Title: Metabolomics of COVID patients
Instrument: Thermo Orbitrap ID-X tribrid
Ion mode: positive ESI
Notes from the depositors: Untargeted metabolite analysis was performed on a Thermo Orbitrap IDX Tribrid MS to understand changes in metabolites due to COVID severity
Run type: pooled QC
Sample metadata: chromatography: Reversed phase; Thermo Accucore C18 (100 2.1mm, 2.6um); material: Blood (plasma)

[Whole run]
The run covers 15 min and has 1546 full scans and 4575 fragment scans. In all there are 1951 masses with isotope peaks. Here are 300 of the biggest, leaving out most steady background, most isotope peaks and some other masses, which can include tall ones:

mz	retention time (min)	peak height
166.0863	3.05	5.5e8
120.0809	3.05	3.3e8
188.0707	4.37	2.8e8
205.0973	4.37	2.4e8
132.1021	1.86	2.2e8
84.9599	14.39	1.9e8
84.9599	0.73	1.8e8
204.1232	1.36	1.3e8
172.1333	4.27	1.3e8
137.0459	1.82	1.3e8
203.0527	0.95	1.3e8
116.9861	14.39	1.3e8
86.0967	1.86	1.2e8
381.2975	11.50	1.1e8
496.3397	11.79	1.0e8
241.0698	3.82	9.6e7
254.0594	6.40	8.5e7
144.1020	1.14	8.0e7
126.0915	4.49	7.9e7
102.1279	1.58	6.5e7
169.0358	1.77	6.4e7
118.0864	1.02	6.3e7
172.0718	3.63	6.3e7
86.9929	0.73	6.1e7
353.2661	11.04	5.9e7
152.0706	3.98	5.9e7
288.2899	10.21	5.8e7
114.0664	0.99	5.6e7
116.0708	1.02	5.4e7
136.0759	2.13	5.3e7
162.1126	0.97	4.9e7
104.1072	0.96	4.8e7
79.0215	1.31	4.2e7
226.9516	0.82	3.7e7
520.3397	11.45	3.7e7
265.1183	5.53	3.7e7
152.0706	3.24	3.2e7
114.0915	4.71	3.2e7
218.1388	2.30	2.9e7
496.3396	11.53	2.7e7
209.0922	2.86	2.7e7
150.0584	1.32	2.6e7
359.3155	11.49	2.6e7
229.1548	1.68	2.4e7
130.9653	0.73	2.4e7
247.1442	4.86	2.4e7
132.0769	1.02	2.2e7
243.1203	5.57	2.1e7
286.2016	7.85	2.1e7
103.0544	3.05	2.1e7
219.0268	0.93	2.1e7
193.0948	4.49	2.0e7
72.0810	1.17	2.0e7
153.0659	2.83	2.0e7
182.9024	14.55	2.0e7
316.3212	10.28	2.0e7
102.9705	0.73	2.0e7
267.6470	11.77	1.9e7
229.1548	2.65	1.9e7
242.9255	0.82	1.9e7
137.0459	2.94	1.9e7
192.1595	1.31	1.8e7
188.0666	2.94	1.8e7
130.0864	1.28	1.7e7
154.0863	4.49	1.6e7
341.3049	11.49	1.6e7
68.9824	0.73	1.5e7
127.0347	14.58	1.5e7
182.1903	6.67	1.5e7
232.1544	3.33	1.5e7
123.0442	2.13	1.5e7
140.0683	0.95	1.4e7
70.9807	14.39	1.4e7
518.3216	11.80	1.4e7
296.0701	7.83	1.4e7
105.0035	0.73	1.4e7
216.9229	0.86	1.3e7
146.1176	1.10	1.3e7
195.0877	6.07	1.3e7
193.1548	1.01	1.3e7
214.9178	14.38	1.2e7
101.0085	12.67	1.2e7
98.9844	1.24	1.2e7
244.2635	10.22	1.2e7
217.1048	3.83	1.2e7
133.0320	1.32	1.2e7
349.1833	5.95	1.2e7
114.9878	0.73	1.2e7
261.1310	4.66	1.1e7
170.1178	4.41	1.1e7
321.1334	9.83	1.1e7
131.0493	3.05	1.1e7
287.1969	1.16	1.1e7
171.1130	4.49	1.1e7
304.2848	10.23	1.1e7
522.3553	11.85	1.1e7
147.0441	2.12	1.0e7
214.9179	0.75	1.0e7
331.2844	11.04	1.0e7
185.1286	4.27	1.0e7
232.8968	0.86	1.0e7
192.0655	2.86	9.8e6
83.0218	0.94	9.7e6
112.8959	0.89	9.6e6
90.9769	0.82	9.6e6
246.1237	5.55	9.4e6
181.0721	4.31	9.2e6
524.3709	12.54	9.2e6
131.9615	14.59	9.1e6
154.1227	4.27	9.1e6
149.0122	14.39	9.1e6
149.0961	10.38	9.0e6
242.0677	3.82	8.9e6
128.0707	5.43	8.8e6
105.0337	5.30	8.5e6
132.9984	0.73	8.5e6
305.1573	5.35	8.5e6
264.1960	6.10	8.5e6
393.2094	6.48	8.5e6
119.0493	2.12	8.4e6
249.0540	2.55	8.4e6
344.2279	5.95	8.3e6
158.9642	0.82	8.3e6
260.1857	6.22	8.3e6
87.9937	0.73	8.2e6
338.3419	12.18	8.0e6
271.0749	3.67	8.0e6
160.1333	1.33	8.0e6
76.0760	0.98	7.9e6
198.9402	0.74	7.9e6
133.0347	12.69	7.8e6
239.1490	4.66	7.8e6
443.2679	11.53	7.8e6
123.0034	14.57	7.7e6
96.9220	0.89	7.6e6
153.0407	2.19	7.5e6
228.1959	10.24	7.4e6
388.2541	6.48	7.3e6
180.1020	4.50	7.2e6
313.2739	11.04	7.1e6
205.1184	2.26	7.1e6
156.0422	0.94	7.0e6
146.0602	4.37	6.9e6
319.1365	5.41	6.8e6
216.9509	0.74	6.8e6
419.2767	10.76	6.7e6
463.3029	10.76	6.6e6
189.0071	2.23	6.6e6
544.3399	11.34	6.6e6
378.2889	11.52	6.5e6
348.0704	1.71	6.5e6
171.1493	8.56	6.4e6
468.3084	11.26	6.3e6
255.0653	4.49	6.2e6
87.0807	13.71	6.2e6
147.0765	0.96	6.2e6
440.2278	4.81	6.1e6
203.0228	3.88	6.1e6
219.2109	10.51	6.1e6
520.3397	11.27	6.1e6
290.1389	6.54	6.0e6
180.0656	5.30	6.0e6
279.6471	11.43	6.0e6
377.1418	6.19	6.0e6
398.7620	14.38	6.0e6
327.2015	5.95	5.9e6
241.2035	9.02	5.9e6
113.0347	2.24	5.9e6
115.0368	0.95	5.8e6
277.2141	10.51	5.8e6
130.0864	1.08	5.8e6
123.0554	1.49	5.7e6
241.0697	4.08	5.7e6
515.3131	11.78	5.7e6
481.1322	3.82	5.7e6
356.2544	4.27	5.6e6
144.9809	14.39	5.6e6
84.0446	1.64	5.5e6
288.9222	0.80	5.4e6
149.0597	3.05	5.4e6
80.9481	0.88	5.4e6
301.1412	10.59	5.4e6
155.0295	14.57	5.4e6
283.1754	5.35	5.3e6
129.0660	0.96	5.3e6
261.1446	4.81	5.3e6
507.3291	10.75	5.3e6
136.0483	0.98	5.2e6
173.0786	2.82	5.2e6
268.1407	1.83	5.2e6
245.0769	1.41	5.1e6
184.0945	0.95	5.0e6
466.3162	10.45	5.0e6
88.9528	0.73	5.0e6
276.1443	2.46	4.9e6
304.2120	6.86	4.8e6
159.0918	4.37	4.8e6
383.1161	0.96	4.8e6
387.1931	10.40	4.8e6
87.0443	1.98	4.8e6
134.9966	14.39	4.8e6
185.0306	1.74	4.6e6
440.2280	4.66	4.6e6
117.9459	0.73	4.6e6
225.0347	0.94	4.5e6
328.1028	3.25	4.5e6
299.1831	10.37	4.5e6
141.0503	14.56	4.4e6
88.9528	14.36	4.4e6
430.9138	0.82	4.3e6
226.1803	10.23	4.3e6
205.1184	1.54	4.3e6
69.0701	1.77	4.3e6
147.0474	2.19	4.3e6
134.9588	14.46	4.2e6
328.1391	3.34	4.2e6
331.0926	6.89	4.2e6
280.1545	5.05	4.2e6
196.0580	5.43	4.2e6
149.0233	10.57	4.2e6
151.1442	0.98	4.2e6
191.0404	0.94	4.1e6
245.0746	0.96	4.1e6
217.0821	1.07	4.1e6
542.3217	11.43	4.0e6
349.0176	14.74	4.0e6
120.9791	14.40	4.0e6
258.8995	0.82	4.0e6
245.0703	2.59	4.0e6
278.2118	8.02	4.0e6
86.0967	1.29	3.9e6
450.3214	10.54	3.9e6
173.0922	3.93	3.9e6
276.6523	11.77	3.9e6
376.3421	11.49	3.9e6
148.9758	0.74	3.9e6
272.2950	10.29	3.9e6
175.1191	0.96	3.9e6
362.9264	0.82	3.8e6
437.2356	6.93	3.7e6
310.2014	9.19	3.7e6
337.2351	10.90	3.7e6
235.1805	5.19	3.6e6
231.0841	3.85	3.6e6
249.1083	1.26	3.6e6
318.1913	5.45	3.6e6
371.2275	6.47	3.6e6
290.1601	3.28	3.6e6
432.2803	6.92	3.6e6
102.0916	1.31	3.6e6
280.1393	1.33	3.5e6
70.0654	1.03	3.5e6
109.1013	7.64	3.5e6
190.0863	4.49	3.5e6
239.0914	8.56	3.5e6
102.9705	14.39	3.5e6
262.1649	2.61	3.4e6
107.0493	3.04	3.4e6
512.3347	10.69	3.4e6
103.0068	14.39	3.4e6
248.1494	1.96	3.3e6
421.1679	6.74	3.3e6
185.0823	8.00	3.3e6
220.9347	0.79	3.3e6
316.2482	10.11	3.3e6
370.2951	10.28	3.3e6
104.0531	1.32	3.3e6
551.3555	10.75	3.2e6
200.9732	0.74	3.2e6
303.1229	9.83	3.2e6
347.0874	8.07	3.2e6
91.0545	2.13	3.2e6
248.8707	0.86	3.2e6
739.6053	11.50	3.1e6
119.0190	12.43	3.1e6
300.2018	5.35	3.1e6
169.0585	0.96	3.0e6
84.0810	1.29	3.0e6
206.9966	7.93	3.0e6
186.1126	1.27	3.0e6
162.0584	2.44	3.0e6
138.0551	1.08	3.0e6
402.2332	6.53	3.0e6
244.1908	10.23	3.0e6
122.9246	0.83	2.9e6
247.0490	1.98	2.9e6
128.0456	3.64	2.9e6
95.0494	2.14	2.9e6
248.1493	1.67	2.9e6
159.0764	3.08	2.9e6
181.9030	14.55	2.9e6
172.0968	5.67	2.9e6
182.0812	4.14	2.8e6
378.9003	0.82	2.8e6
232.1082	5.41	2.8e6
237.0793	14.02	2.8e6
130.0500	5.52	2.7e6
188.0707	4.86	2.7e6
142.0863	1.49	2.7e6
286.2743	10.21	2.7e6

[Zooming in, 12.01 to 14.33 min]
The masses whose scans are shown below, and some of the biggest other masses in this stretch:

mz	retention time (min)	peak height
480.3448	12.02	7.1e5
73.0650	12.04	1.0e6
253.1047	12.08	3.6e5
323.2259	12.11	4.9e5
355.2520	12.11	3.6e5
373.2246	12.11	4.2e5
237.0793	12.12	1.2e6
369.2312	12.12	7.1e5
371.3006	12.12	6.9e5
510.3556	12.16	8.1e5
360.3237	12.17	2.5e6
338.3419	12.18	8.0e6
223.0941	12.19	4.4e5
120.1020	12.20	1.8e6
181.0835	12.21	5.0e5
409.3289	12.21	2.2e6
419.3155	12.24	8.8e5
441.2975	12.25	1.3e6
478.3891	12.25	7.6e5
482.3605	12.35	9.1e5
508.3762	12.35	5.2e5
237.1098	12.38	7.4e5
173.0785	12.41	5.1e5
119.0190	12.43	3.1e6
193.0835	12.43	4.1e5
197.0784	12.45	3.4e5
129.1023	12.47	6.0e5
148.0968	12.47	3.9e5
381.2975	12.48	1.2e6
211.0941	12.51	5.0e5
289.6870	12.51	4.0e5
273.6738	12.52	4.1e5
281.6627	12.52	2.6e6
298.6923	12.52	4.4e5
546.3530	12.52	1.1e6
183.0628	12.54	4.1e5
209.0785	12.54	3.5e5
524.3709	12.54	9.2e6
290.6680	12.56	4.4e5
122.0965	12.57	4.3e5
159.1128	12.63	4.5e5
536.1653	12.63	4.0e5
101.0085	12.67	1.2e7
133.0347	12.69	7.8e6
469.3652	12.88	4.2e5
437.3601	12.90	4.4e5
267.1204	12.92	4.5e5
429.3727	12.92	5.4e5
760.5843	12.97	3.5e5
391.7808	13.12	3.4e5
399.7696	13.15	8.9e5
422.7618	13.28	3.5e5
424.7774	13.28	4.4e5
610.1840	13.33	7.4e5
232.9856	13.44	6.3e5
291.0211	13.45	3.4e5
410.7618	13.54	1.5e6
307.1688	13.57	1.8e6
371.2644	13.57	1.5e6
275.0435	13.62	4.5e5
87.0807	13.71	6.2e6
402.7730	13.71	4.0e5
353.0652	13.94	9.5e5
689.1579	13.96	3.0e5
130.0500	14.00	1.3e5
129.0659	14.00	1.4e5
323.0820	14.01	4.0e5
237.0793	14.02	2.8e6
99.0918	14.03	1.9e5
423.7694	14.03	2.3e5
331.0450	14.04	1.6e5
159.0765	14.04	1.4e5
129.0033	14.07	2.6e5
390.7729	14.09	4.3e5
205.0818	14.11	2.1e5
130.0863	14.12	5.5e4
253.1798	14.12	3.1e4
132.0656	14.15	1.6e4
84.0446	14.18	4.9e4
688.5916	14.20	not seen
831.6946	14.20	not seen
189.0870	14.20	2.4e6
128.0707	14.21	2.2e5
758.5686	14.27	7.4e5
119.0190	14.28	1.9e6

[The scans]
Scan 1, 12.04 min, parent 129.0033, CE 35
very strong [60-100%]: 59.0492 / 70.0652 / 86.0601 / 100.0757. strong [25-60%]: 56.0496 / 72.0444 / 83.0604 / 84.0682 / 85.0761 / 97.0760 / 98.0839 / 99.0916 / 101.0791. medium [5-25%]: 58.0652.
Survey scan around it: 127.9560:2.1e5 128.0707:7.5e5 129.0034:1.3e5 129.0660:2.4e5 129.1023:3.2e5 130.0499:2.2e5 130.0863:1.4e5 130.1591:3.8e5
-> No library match. No formula scored well. The spectrum may be mixed.

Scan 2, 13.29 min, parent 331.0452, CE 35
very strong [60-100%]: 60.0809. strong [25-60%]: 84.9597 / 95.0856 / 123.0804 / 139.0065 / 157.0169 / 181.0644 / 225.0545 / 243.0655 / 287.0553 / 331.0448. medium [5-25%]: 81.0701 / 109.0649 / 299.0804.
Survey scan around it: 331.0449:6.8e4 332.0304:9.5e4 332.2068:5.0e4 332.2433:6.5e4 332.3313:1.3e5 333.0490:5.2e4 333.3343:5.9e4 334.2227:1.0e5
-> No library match. No formula scored well. Neutral losses: CO2 to 287.0553. Small ions: 123.0804 C8H11O+, 109.0649 C7H9O+, 95.0856 C7H11+, 81.0701 C6H9+, 60.0809 C3H10N+.

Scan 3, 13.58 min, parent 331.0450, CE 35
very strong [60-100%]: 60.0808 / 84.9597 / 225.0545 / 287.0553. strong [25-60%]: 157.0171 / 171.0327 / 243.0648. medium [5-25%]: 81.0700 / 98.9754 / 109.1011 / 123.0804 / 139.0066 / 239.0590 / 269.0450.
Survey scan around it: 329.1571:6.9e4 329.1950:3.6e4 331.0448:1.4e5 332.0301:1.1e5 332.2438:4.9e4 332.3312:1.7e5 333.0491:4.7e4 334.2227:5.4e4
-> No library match. No formula scored well. Neutral losses: CO2 to 287.0553. Small ions: 123.0804 C8H11O+, 109.1011 C8H13+, 81.0700 C6H9+, 60.0808 C3H10N+.

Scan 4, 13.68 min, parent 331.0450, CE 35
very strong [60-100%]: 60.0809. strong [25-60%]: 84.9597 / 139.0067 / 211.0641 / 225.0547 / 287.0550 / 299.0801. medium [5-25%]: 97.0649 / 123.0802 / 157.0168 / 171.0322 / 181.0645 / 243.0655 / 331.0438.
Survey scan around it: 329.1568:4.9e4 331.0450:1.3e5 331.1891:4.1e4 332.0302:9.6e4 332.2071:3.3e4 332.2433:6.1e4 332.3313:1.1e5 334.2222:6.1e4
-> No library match. No formula scored well. Neutral losses: CO2 to 287.0550. Small ions: 123.0802 C8H11O+, 97.0649 C6H9O+, 60.0809 C3H10N+.

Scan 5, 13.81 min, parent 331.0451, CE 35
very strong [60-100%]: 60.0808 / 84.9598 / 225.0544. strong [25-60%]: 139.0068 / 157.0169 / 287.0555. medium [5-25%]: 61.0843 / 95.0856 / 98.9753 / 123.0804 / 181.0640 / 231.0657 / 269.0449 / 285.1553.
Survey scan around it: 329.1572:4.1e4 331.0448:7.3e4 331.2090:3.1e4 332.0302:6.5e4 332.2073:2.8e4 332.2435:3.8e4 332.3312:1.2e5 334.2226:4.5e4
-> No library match. No formula scored well. Neutral losses: CO2 to 287.0555. Small ions: 123.0804 C8H11O+, 95.0856 C7H11+, 60.0808 C3H10N+.

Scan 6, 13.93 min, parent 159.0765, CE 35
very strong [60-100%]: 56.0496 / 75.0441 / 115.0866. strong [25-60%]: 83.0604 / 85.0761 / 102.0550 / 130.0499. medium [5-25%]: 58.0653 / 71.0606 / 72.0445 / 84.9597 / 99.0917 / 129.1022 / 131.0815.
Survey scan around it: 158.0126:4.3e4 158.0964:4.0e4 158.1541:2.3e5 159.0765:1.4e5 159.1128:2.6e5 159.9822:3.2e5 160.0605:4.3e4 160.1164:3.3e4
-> Composition C6H11N2O3+; not identified further. Estimated probability 0.99.
Peaks:
m/z 131.0815 C5H11N2O2+ loss of CO
m/z 130.0499 C5H8NO3+ loss of CH3N
m/z 115.0866 C5H11N2O+ loss of CO2
m/z 102.0550 C4H8NO2+ loss of C2H3NO
m/z 85.0761 C4H9N2+ loss of C2H2O3
m/z 83.0604 C4H7N2+ loss of C2H4O3
m/z 75.0441 C3H7O2+ loss of C3H4N2O
m/z 72.0445 C3H6NO+ loss of C3H5NO2
m/z 71.0606 C3H7N2+ loss of C3H4O3
m/z 58.0653 C3H8N+
m/z 56.0496 C3H6N+

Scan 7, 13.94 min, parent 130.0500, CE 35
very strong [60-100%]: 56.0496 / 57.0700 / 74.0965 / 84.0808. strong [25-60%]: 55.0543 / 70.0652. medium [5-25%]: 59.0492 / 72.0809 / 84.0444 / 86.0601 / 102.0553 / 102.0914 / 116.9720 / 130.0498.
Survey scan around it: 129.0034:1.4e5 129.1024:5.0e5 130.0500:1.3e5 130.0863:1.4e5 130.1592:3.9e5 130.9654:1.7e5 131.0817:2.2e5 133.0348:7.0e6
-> Composition C5H8NO3+; not identified further. The spectrum may be mixed.

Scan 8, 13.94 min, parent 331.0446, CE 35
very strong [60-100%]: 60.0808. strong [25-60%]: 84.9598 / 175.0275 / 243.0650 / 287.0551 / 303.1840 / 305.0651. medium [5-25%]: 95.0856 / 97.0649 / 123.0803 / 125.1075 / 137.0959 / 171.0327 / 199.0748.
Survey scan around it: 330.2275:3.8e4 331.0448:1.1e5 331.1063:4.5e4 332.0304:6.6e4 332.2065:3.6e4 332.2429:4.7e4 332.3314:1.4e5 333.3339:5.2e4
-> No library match. No formula scored well. Neutral losses: CO2 to 287.0551. Small ions: 125.1075 C7H13N2+, 123.0803 C8H11O+, 97.0649 C6H9O+, 95.0856 C7H11+, 60.0808 C3H10N+.

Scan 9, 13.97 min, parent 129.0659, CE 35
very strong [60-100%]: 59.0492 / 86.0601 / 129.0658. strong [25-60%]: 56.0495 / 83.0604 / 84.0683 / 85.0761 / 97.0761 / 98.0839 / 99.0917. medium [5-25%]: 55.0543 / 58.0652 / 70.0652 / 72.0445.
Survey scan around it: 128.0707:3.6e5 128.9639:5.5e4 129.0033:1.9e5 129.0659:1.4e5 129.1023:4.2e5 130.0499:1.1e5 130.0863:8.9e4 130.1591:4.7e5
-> Composition C5H9N2O2+; not identified further. Estimated probability 1.00.
Peaks:
m/z 129.0658 C5H9N2O2+ precursor
m/z 86.0601 C4H8NO+ loss of HNCO
m/z 85.0761 C4H9N2+ loss of CO2
m/z 83.0604 C4H7N2+ loss of CH2O2
m/z 72.0445 C3H6NO+ loss of C2H3NO
m/z 70.0652 C4H8N+ loss of CHNO2
m/z 59.0492 C3H7O+ loss of C2H2N2O
m/z 58.0652 C3H8N+ loss of C2HNO2
m/z 56.0495 C3H6N+ loss of C2H3NO2
m/z 55.0543 C4H7+ loss of CH2N2O2

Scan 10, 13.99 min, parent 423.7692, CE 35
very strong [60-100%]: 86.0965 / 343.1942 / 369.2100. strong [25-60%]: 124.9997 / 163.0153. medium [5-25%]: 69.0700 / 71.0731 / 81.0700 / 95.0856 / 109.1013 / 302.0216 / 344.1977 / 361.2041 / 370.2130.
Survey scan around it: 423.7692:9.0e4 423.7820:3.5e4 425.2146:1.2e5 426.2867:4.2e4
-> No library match. No formula scored well. Small ions: 109.1013 C8H13+, 95.0856 C7H11+, 86.0965 C5H12N+, 81.0700 C6H9+, 69.0700 C5H9+.

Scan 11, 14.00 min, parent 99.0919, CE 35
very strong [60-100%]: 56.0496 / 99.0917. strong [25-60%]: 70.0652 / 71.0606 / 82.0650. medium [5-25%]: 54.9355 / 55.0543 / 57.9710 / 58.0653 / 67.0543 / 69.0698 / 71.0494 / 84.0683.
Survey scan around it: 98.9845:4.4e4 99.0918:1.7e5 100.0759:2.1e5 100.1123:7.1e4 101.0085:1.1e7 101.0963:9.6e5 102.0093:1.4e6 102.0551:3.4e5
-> Composition C5H11N2+; not identified further. Estimated probability 1.00.
Peaks:
m/z 99.0917 C5H11N2+ precursor
m/z 82.0650 C5H8N+ loss of NH3
m/z 71.0606 C3H7N2+ loss of C2H4
m/z 70.0652 C4H8N+ loss of CH3N
m/z 58.0653 C3H8N+ loss of C2H3N
m/z 56.0496 C3H6N+ loss of C2H5N
m/z 55.0543 C4H7+ loss of CH4N2

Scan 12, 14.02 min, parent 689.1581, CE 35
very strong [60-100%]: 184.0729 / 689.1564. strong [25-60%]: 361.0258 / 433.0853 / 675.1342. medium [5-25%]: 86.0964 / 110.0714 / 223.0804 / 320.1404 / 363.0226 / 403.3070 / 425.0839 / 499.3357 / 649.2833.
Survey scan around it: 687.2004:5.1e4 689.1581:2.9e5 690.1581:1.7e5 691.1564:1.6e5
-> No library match. No formula scored well. Small ions: 110.0714 C5H8N3+, 86.0964 C5H12N+. Commonly read as 110.0714 (histidine immonium), though other structures fit.

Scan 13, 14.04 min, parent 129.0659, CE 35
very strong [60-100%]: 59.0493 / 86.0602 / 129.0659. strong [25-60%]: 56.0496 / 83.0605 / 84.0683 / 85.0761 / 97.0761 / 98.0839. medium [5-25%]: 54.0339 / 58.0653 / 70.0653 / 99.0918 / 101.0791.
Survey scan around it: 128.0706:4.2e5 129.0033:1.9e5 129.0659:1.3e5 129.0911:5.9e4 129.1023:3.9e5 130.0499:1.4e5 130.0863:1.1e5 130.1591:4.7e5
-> Composition C5H9N2O2+; not identified further. Estimated probability 1.00.
Peaks:
m/z 129.0659 C5H9N2O2+ precursor
m/z 86.0602 C4H8NO+ loss of HNCO
m/z 85.0761 C4H9N2+ loss of CO2
m/z 83.0605 C4H7N2+ loss of CH2O2
m/z 70.0653 C4H8N+ loss of CHNO2
m/z 59.0493 C3H7O+ loss of C2H2N2O
m/z 58.0653 C3H8N+ loss of C2HNO2
m/z 56.0496 C3H6N+ loss of C2H3NO2
m/z 54.0339 C3H4N+ loss of C2H5NO2

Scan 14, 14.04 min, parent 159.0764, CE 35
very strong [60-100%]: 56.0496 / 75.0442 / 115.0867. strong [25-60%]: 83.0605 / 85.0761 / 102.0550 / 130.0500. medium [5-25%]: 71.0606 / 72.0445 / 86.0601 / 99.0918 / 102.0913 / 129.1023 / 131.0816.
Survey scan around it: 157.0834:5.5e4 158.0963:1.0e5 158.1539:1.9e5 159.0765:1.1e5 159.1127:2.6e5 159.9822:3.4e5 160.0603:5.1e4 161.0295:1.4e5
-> Composition C6H11N2O3+; not identified further. Estimated probability 0.99.
Peaks:
m/z 131.0816 C5H11N2O2+ loss of CO
m/z 130.0500 C5H8NO3+ loss of CH3N
m/z 115.0867 C5H11N2O+ loss of CO2
m/z 102.0550 C4H8NO2+ loss of C2H3NO
m/z 86.0601 C4H8NO+ loss of C2H3NO2
m/z 85.0761 C4H9N2+ loss of C2H2O3
m/z 83.0605 C4H7N2+ loss of C2H4O3
m/z 75.0442 C3H7O2+ loss of C3H4N2O
m/z 72.0445 C3H6NO+ loss of C3H5NO2
m/z 71.0606 C3H7N2+ loss of C3H4O3
m/z 56.0496 C3H6N+

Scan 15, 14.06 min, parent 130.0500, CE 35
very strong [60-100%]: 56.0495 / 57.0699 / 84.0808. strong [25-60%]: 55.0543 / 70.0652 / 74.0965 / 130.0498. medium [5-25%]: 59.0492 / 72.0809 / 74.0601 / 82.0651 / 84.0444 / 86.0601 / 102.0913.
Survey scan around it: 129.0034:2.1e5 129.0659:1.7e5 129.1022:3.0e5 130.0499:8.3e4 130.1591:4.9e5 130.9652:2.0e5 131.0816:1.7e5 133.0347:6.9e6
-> Composition C5H8NO3+; not identified further. May be an in-source fragment. The spectrum may be mixed.

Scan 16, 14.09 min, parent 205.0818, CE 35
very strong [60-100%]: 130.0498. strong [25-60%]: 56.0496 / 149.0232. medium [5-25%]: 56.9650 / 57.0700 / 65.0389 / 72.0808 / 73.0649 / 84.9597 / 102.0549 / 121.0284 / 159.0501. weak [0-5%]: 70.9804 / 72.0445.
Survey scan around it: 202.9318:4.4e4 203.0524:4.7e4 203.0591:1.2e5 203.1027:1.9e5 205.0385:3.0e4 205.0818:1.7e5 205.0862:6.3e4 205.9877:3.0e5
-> C7H13N2O5+; most likely C7H12N2O5 as [M+H]+. No structure assigned. Estimated probability 0.90.
Ranked candidates for C7H12N2O5 [M+H]+:
O=CN(CCNCC(=O)O)CC(=O)O (in silico), p=0.18
glycyl-glutamate, NCC(=O)NC(CCC(=O)O)C(=O)O, p=0.04
something else, p=0.78
Peaks:
m/z 130.0498 C5H8NO3+ loss of C2H5NO2
m/z 102.0549 C4H8NO2+
m/z 73.0649 C4H9O+
m/z 72.0808 C4H10N+
m/z 72.0445 C3H6NO+
m/z 65.0389 C5H5+
m/z 57.0700 C4H9+
m/z 56.0496 C3H6N+

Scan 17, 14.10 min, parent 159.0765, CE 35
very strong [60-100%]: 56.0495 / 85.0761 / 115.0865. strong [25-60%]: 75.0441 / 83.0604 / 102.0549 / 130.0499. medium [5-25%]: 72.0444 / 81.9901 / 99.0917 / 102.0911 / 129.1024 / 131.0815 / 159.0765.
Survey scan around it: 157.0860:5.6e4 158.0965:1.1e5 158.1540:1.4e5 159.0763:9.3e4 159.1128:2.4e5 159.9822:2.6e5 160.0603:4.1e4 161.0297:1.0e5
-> Composition C6H11N2O3+; not identified further. Estimated probability 0.99.
Peaks:
m/z 159.0765 C6H11N2O3+ precursor
m/z 131.0815 C5H11N2O2+ loss of CO
m/z 130.0499 C5H8NO3+ loss of CH3N
m/z 115.0865 C5H11N2O+ loss of CO2
m/z 102.0549 C4H8NO2+ loss of C2H3NO
m/z 85.0761 C4H9N2+ loss of C2H2O3
m/z 83.0604 C4H7N2+ loss of C2H4O3
m/z 75.0441 C3H7O2+ loss of C3H4N2O
m/z 72.0444 C3H6NO+ loss of C3H5NO2
m/z 56.0495 C3H6N+

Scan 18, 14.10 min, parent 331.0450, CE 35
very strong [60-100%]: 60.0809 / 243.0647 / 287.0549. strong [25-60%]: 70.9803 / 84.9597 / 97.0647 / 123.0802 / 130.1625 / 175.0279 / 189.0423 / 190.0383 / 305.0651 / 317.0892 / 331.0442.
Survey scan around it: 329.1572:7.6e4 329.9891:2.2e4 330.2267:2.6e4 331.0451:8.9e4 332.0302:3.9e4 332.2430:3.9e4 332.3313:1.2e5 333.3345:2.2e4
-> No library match. No formula scored well. Neutral losses: CO2 to 287.0549. Small ions: 123.0802 C8H11O+, 97.0647 C6H9O+, 60.0809 C3H10N+.

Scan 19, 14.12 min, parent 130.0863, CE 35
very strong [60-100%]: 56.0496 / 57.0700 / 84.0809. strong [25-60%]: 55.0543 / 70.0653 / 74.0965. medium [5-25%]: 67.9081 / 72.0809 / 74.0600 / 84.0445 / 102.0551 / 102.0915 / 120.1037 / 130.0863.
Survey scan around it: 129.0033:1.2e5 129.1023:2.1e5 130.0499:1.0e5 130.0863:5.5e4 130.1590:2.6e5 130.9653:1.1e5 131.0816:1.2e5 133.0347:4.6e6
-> C6H12NO2+; most likely C6H11NO2 as [M+H]+. No structure assigned. This spectrum alone may not be enough to confirm it. Estimated probability 0.71. The spectrum may be mixed.
Peaks:
m/z 130.0863 C6H12NO2+ precursor
m/z 102.0915 C5H12NO+ loss of CO
m/z 102.0551 C4H8NO2+ loss of C2H4
m/z 84.0809 C5H10N+ loss of CH2O2
m/z 84.0445 C4H6NO+ loss of C2H6O
m/z 74.0965 C4H12N+ loss of C2O2
m/z 74.0600 C3H8NO+ loss of C3H4O
m/z 72.0809 C4H10N+ loss of C2H2O2
m/z 70.0653 C4H8N+ loss of C2H4O2
m/z 57.0700 C4H9+ loss of C2H3NO2
m/z 56.0496 C3H6N+ loss of C3H6O2
m/z 55.0543 C4H7+ loss of C2H5NO2

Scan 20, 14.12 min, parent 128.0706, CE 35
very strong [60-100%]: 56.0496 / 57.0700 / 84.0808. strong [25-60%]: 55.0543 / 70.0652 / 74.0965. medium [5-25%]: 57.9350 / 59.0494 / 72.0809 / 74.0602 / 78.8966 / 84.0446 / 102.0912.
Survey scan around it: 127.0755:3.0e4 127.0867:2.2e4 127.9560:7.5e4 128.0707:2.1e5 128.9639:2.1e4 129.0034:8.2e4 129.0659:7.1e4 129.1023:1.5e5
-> Composition C6H10NO2+; not identified further. Estimated probability 1.00.
Peaks:
m/z 84.0808 C5H10N+ loss of CO2
m/z 84.0446 C4H6NO+ loss of C2H4O
m/z 74.0602 C3H8NO+ loss of C3H2O
m/z 72.0809 C4H10N+ loss of C2O2
m/z 70.0652 C4H8N+ loss of C2H2O2
m/z 59.0494 C3H7O+ loss of C3H3NO
m/z 57.0700 C4H9+ loss of C2HNO2
m/z 56.0496 C3H6N+ loss of C3H4O2
m/z 55.0543 C4H7+ loss of C2H3NO2

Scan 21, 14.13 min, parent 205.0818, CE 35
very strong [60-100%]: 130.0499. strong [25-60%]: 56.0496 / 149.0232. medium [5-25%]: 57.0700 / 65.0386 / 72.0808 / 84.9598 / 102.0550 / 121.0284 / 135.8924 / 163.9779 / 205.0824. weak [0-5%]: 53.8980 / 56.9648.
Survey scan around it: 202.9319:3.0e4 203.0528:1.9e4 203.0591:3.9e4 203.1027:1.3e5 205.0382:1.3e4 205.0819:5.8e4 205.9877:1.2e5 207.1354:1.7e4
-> C7H13N2O5+; most likely C7H12N2O5 as [M+H]+. No structure assigned. Estimated probability 0.91. Class: Carboxylic acids and derivatives.
Ranked candidates for C7H12N2O5 [M+H]+:
O=CN(CCNCC(=O)O)CC(=O)O (in silico), p=0.18
glycyl-glutamate, NCC(=O)NC(CCC(=O)O)C(=O)O, p=0.04
something else, p=0.78
Peaks:
m/z 205.0824 C7H13N2O5+ precursor
m/z 130.0499 C5H8NO3+ loss of C2H5NO2
m/z 102.0550 C4H8NO2+
m/z 72.0808 C4H10N+
m/z 65.0386 C5H5+
m/z 57.0700 C4H9+
m/z 56.0496 C3H6N+

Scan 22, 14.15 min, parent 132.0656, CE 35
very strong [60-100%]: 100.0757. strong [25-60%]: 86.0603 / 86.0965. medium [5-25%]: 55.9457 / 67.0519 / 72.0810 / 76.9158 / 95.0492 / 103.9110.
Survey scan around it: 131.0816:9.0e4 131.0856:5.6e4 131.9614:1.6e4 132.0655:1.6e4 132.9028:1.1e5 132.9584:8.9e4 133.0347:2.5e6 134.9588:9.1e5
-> C5H10NO3+; most likely C5H9NO3 as [M+H]+. No structure assigned. The spectrum may be mixed.

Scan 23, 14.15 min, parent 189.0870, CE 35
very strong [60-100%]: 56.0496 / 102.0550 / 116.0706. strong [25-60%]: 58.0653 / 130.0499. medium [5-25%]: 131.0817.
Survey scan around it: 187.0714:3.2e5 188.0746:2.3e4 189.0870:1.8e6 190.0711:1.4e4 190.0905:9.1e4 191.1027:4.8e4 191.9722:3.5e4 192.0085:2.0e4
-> Composition C7H13N2O4+; not identified further. Estimated probability 0.99.
Peaks:
m/z 131.0817 C5H11N2O2+ loss of C2H2O2
m/z 130.0499 C5H8NO3+ loss of C2H5NO
m/z 116.0706 C5H10NO2+ loss of C2H3NO2
m/z 102.0550 C4H8NO2+ loss of C3H5NO2
m/z 58.0653 C3H8N+
m/z 56.0496 C3H6N+

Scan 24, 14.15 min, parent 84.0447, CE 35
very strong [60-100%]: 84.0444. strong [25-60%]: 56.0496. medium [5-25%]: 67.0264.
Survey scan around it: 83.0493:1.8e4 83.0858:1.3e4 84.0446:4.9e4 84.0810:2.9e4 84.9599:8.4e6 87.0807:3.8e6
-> C4H6NO+; most likely C4H5NO as [M+H]+. No structure assigned. Estimated probability 0.71.
Peaks:
m/z 84.0444 C4H6NO+ precursor
m/z 56.0496 C3H6N+ loss of CO

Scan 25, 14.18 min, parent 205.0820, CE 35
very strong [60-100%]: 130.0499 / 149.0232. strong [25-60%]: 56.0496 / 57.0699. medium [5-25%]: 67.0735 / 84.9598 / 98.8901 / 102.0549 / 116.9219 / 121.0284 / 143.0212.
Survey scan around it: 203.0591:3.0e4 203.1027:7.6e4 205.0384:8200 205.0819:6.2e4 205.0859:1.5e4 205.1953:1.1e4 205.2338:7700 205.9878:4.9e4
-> C7H13N2O5+; most likely C7H12N2O5 as [M+H]+. No structure assigned. Estimated probability 0.88. Class: Carboxylic acids and derivatives.
Ranked candidates for C7H12N2O5 [M+H]+:
O=CN(CCNCC(=O)O)CC(=O)O (in silico), p=0.18
glycyl-glutamate, NCC(=O)NC(CCC(=O)O)C(=O)O, p=0.04
something else, p=0.78
Peaks:
m/z 143.0212 C5H5NO4+•
m/z 130.0499 C5H8NO3+ loss of C2H5NO2
m/z 102.0549 C4H8NO2+
m/z 57.0699 C4H9+
m/z 56.0496 C3H6N+

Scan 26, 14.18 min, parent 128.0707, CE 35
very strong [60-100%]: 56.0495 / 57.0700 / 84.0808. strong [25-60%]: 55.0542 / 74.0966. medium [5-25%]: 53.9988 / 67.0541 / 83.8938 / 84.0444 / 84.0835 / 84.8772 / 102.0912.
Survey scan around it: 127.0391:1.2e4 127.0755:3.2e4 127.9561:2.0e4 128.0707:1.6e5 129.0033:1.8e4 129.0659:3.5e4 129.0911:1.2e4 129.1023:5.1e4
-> Composition C6H10NO2+; not identified further. Estimated probability 1.00.
Peaks:
m/z 84.0808 C5H10N+ loss of CO2
m/z 84.0444 C4H6NO+ loss of C2H4O
m/z 67.0541 C5H7+ loss of CH3NO2
m/z 57.0700 C4H9+ loss of C2HNO2
m/z 56.0495 C3H6N+ loss of C3H4O2
m/z 55.0542 C4H7+ loss of C2H3NO2

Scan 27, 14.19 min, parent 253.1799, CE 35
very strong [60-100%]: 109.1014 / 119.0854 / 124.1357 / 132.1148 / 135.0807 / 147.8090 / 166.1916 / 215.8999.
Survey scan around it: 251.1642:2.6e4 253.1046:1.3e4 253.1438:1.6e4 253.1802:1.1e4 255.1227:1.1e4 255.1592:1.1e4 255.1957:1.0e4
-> Best ion formula, uncertain: C15H25O3+. Estimated probability 0.85. The spectrum may be mixed.
Ranked candidates for C15H24O3 [M+H]+:
Uvidin A, CC1(C)CCCC2(C)C1C(=O)C1OC1(C)C2CO, p=0.22
C=C(C)C(O)CCC(C)(O)C1CC=C(C)C(=O)C1, p=0.10
Bisacurone, CC(C)=CC(=O)CC(C)C1C=CC(C)(O)C(O)C1, p=0.09
something else, p=0.59
Peaks:
m/z 135.0807 C9H11O+
m/z 119.0854 C9H11+
m/z 109.1014 C8H13+

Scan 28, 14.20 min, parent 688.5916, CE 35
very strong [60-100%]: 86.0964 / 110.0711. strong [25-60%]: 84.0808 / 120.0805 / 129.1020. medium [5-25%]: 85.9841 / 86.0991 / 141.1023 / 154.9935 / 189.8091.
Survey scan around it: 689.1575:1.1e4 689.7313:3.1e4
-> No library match. No formula scored well. Small ions: 141.1023 C7H13N2O+, 129.1020 C6H13N2O+, 120.0805 C8H10N+, 110.0711 C5H8N3+, 86.0964 C5H12N+, 84.0808 C5H10N+. Commonly read as 120.0805 (phenylalanine immonium), 110.0711 (histidine immonium), 86.0964 (leucine or isoleucine immonium), though other structures fit.

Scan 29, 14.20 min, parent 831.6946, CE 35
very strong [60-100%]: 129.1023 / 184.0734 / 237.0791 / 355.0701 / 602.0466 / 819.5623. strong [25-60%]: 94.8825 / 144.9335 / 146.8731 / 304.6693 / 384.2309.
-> Tentatively the lipid SM 42:0;O4 (C47H97N2O8P, [M+H-H2O]+).

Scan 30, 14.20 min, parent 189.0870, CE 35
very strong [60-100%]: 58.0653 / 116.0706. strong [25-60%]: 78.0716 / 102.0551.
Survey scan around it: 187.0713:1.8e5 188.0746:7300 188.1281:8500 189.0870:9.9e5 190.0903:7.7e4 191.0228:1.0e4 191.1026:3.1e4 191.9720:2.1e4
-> C7H13N2O4+; most likely C7H12N2O4 as [M+H]+. No structure assigned. Estimated probability 0.74.
Peaks:
m/z 116.0706 C5H10NO2+ loss of C2H3NO2
m/z 102.0551 C4H8NO2+ loss of C3H5NO2
m/z 58.0653 C3H8N+

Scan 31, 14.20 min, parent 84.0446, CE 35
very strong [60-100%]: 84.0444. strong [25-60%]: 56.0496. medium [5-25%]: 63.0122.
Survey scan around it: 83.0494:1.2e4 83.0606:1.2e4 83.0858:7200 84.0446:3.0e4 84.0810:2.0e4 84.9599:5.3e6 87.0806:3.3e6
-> Best ion formula, uncertain: C4H6NO+. This scan alone may not settle the call. Estimated probability 0.81.
Peaks:
m/z 84.0444 C4H6NO+ precursor
m/z 56.0496 C3H6N+ loss of CO

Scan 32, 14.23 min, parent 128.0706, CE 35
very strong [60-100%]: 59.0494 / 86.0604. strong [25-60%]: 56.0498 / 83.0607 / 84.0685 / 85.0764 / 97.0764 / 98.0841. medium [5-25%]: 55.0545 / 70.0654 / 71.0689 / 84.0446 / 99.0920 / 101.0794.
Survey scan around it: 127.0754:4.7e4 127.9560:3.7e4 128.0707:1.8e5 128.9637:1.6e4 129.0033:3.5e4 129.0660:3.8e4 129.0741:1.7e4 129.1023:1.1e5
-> C6H10NO2+; most likely C6H9NO2 as [M+H]+. No structure assigned. Much of the strong signal is not assigned to this ion.

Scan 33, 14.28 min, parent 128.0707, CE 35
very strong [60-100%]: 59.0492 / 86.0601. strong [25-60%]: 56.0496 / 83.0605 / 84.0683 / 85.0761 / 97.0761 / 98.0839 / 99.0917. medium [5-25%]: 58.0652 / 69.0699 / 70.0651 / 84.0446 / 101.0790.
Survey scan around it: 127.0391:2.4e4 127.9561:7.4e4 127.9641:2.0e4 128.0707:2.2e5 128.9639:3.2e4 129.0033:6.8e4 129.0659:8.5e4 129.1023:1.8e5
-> C6H10NO2+; most likely C6H9NO2 as [M+H]+. No structure assigned. Estimated probability 0.81.
Peaks:
m/z 86.0601 C4H8NO+ loss of C2H2O
m/z 84.0446 C4H6NO+ loss of C2H4O
m/z 70.0651 C4H8N+ loss of C2H2O2
m/z 69.0699 C5H9+ loss of CHNO2
m/z 59.0492 C3H7O+ loss of C3H3NO
m/z 58.0652 C3H8N+ loss of C3H2O2
m/z 56.0496 C3H6N+ loss of C3H4O2

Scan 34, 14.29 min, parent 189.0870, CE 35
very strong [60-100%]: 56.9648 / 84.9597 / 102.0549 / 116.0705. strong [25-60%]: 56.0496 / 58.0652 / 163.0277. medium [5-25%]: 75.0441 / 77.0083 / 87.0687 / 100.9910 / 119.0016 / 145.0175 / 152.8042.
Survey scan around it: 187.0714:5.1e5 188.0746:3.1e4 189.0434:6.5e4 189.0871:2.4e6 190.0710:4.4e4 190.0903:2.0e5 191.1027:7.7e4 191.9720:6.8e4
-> Composition C7H13N2O4+; not identified further. This scan alone may not settle the call. Much of the strong signal is not assigned to this ion.

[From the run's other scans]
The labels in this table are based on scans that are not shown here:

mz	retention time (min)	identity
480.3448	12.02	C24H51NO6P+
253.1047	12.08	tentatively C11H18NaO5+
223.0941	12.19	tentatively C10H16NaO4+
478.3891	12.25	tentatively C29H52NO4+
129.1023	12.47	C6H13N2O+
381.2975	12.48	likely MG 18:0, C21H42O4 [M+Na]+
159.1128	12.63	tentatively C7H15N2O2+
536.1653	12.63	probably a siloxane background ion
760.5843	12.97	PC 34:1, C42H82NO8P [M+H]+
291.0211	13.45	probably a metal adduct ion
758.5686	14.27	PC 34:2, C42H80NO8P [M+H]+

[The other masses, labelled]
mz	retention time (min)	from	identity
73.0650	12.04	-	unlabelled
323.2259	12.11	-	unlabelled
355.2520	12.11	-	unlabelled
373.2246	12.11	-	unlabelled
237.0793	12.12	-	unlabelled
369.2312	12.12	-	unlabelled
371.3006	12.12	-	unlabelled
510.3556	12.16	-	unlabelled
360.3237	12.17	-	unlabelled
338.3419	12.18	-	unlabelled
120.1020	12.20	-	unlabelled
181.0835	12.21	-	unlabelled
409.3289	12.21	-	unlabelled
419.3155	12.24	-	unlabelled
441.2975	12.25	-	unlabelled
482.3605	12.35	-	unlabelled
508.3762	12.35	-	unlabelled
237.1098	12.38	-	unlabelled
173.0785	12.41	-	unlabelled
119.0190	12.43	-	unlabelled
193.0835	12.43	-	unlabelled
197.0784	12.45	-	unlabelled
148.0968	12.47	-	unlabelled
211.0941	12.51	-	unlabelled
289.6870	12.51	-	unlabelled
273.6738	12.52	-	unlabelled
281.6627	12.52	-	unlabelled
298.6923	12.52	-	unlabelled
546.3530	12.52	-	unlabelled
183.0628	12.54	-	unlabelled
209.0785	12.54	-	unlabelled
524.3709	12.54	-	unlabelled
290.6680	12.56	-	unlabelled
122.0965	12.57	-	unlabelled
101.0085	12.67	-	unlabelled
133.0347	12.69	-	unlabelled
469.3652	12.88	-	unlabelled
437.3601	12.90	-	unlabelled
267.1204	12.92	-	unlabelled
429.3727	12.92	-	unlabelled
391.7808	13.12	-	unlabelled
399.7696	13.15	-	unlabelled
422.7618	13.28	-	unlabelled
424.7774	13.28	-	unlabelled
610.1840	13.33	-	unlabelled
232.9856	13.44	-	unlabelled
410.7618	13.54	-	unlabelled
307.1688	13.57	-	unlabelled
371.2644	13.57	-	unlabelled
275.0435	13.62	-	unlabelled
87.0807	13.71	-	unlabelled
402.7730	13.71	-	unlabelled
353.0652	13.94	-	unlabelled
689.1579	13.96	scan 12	unlabelled
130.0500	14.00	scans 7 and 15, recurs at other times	probably C5H8NO3+ (the spectrum may be mixed) (perhaps background, or a peak's tail)
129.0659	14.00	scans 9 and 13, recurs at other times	C5H9N2O2+ (perhaps background, or a peak's tail)
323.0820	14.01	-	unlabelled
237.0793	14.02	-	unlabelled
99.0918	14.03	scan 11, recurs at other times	C5H11N2+ (perhaps background, or a peak's tail)
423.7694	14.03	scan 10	unlabelled
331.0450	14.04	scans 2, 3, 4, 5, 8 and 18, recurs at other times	unlabelled (perhaps background, or a peak's tail)
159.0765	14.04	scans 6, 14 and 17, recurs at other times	C6H11N2O3+ (perhaps background, or a peak's tail)
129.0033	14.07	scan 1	unlabelled
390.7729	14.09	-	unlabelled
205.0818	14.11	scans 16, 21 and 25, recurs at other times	probably C7H12N2O5 [M+H]+ (perhaps background, or a peak's tail)
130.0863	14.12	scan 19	probably C6H11NO2 [M+H]+ (the spectrum may be mixed)
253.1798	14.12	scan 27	tentatively C15H25O3+ (the spectrum may be mixed)
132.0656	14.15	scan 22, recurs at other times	probably C5H9NO3 [M+H]+ (the spectrum may be mixed) (perhaps background, or a peak's tail)
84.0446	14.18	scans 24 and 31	probably C4H5NO [M+H]+
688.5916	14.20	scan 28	unlabelled
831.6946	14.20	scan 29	tentatively SM 42:0;O4, C47H97N2O8P [M+H-H2O]+ (not in the survey scan, so doubtful)
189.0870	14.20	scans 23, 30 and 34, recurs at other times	probably C7H12N2O4 [M+H]+ (perhaps background, or a peak's tail)
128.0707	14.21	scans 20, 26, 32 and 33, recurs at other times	probably C6H9NO2 [M+H]+ (the spectrum may be mixed) (perhaps background, or a peak's tail)
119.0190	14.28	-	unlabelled